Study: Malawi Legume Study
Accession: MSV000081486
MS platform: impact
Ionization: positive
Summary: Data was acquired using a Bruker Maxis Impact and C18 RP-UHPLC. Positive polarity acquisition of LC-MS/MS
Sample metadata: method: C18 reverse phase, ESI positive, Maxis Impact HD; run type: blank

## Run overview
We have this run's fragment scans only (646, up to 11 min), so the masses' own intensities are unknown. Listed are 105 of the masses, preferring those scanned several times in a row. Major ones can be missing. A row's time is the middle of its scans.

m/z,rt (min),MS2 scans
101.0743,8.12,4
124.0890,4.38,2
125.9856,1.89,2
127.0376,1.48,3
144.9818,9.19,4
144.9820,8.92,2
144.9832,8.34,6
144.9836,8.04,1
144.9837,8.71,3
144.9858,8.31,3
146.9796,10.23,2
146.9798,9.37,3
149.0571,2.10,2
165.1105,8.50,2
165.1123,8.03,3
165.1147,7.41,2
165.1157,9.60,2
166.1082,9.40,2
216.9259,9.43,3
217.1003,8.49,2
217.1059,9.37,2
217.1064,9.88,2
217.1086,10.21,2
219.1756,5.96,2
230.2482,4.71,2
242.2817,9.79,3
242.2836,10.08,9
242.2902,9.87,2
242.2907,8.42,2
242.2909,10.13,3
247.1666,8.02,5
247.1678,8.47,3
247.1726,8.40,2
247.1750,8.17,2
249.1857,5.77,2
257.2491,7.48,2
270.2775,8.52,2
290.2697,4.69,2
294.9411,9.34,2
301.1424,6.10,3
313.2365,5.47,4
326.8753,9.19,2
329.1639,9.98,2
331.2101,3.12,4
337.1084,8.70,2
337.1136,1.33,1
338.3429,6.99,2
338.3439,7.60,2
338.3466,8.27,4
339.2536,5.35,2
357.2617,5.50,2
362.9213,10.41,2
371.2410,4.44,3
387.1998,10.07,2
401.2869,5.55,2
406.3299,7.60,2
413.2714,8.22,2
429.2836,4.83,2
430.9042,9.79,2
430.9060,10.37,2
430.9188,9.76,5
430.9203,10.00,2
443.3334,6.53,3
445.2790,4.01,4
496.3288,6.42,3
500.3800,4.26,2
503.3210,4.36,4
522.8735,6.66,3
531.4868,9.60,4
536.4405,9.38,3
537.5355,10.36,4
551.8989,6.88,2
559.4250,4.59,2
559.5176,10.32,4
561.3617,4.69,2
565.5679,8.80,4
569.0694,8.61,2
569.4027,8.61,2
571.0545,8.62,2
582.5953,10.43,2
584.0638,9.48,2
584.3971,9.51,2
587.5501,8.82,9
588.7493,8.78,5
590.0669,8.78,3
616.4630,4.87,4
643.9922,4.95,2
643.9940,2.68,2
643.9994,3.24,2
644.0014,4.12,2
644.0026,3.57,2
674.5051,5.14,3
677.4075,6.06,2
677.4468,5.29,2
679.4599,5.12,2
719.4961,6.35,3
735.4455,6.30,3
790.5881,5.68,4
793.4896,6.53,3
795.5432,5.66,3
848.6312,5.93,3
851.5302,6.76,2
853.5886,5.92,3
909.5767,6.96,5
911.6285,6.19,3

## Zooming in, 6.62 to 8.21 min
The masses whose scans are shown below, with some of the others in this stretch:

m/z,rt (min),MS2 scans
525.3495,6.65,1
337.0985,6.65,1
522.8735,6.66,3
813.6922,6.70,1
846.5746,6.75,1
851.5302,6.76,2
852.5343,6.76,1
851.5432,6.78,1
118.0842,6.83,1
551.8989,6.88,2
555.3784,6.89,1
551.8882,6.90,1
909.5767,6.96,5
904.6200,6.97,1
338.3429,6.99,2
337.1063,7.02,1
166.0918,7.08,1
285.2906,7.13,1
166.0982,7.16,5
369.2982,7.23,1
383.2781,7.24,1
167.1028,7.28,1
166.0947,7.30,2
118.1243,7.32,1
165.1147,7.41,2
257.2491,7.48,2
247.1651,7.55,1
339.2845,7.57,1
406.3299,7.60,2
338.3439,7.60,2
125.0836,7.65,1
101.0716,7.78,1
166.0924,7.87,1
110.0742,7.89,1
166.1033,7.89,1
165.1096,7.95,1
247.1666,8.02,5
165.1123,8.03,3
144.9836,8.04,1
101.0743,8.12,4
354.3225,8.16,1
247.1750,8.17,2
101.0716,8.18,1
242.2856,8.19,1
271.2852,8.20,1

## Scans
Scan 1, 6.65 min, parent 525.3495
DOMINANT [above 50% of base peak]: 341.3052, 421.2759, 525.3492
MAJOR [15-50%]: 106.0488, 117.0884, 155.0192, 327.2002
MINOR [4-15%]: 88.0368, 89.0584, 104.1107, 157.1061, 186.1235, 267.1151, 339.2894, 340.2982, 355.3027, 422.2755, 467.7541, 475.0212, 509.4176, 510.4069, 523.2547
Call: Low-mass fragments fit 106.0488 C3H8NO3+. No confident formula. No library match.

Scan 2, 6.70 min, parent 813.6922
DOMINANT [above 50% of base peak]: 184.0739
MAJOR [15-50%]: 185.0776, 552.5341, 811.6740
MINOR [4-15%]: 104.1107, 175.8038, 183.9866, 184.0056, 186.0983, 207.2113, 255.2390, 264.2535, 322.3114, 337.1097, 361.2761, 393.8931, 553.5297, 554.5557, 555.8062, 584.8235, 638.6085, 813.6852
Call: No confident formula. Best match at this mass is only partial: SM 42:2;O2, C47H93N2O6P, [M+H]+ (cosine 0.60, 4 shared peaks).

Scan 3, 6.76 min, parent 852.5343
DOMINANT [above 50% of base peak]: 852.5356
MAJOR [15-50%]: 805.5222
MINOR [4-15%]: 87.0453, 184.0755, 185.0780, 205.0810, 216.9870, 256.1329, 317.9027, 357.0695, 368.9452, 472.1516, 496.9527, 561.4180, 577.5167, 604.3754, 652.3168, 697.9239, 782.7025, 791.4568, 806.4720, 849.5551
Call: Low-mass fragments fit 87.0453 C4H7O2+. No confident formula. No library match.

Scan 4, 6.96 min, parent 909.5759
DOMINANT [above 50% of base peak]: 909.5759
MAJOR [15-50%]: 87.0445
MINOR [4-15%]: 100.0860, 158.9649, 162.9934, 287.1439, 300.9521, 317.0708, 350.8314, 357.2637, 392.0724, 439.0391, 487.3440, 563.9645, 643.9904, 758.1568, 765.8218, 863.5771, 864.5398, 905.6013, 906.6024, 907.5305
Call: Low-mass fragments fit 100.0860 C4H10N3+, 87.0445 C4H7O2+. No confident formula. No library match.

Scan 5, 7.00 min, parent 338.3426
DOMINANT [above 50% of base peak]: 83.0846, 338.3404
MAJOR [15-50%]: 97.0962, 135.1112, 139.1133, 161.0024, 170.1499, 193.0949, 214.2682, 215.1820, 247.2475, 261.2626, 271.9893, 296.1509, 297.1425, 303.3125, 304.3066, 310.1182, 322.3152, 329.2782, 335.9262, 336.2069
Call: Best ion formula, uncertain: C22H44NO+.

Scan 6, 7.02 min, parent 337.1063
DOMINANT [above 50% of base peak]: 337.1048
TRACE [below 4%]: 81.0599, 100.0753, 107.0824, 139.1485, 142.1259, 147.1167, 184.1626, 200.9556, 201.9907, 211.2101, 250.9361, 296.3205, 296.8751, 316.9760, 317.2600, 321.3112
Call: Best ion formula, uncertain: C18H18NaO5+. This scan alone may not settle the call.

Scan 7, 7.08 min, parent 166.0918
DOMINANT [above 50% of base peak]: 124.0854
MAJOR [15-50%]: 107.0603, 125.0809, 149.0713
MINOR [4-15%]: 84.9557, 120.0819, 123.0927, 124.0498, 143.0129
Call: No confident formula. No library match.

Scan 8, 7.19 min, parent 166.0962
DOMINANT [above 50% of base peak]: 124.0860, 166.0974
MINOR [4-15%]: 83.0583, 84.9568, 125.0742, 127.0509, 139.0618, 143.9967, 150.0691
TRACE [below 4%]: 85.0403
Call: Best ion formula, uncertain: C8H12N3O+. This scan alone may not settle the call. (p = 0.51).
Assigned peaks: 166.0974 precursor; 124.0860 C6H10N3+ (C2H2O lost); 85.0403 C3H5N2O+ (C5H7N lost)

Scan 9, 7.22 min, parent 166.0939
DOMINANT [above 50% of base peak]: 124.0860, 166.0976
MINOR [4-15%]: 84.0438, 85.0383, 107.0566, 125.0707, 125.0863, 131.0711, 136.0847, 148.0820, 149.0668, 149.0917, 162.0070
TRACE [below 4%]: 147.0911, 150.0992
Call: Neutral losses: NH3 to 149.0668. Low-mass fragments fit 149.0917 C5H13N2O3+. Tentative formulas, best first: C6H13N3NaO+ 0.17. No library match.

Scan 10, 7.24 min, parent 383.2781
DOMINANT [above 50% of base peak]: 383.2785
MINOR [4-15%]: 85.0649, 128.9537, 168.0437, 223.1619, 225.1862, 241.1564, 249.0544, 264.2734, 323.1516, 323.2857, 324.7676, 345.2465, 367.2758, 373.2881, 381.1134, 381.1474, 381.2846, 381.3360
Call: Best ion formula, uncertain: C22H39O5+. This scan alone may not settle the call.

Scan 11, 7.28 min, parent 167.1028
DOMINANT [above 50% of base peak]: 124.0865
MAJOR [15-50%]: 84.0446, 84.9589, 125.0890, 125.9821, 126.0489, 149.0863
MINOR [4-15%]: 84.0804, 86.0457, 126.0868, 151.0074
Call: No confident formula. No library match.

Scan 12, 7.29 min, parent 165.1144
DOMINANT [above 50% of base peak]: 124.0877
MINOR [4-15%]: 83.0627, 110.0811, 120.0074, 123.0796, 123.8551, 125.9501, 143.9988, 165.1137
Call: Best ion formula, uncertain: C8H13N4+. (p = 0.52).
Assigned peaks: 165.1137 precursor; 124.0877 C6H10N3+ (C2H3N lost)

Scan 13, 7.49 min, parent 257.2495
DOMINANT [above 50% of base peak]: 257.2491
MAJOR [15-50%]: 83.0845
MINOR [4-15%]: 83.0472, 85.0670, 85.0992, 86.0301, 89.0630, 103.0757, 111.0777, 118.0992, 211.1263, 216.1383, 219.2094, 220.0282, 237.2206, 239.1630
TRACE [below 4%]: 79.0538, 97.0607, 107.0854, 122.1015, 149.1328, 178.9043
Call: The ion is C16H33O2+. This scan alone may not settle the call.

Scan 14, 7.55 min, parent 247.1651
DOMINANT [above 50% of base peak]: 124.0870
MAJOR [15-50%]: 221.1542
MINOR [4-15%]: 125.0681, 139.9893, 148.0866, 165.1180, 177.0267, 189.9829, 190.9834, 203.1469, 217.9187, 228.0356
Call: Best ion formula, uncertain: C12H19N6+. This scan alone may not settle the call. (p = 0.74).
Assigned peaks: 148.0866 C8H10N3+ (C4H9N3 lost); 124.0870 C6H10N3+

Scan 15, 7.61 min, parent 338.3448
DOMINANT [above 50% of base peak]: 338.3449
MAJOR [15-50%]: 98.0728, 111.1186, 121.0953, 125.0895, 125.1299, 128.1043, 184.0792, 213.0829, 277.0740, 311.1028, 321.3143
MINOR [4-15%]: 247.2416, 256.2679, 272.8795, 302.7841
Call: Best ion formula, uncertain: C22H44NO+. This scan alone may not settle the call.

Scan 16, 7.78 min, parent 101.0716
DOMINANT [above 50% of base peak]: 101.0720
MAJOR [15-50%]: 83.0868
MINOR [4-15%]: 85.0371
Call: The ion is C4H9N2O+. This scan alone may not settle the call.

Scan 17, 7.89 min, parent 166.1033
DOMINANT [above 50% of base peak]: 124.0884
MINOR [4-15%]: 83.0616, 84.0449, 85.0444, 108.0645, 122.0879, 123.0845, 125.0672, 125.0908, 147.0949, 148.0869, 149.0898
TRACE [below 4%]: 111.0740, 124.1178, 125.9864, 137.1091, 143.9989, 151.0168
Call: Low-mass fragments fit 108.0645 C3H10NO3+. No confident formula. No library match.

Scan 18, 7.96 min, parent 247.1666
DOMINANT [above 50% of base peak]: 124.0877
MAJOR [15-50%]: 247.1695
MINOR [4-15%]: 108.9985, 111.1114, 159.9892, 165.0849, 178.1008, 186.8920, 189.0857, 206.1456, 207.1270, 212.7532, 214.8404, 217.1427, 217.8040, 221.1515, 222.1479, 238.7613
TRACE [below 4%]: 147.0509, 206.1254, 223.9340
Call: The ion is C12H19N6+. This scan alone may not settle the call. (p = 0.93).
Assigned peaks: 247.1695 precursor; 221.1515 C10H17N6+ (C2H2 lost); 124.0877 C6H10N3+

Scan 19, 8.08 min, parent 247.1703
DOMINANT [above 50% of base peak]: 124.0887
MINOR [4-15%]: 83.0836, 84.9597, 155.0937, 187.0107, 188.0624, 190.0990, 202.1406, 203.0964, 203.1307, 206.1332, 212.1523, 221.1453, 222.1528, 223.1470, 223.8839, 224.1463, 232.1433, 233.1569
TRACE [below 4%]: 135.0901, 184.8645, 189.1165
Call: Best ion formula, uncertain: C16H23O2+. This scan alone may not settle the call. (p = 0.86)

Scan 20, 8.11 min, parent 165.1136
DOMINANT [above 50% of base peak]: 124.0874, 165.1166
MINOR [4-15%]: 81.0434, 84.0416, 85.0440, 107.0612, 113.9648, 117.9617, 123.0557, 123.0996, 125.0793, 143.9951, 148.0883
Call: Tentative formulas, best first: C8H13N4+ 0.38. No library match.

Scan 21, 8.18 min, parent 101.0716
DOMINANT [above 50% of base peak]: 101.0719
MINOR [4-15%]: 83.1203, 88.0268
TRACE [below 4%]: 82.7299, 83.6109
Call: Best ion formula, uncertain: C4H9N2O+. This scan alone may not settle the call.

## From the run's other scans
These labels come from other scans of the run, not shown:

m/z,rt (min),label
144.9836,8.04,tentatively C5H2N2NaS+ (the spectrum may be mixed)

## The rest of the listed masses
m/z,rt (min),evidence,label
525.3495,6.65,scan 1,no label
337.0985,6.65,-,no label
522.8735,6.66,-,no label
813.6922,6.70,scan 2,no label
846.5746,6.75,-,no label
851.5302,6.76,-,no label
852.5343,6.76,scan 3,no label
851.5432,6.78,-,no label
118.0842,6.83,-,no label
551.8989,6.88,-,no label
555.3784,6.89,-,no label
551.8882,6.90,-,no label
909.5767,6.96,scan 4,no label
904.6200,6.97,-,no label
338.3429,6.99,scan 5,tentatively C22H44NO+
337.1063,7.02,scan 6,tentatively C18H18NaO5+
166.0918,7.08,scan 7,no label
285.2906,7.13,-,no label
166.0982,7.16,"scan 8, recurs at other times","tentatively C8H12N3O+ (perhaps background, or a peak's tail)"
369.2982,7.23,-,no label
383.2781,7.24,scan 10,tentatively C22H39O5+
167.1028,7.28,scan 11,no label
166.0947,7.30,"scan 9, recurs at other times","no label (perhaps background, or a peak's tail)"
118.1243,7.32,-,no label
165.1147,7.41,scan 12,tentatively C8H13N4+
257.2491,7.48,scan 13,probably C16H33O2+
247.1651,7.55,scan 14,tentatively C12H19N6+
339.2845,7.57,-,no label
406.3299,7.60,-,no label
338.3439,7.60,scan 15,tentatively C22H44NO+
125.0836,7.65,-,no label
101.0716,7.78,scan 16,probably C4H9N2O+
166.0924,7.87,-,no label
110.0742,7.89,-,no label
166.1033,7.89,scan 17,no label
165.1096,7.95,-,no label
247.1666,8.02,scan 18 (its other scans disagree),probably C12H19N6+
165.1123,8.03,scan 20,no label
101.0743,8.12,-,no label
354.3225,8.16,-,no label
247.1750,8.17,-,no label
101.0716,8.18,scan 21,tentatively C4H9N2O+
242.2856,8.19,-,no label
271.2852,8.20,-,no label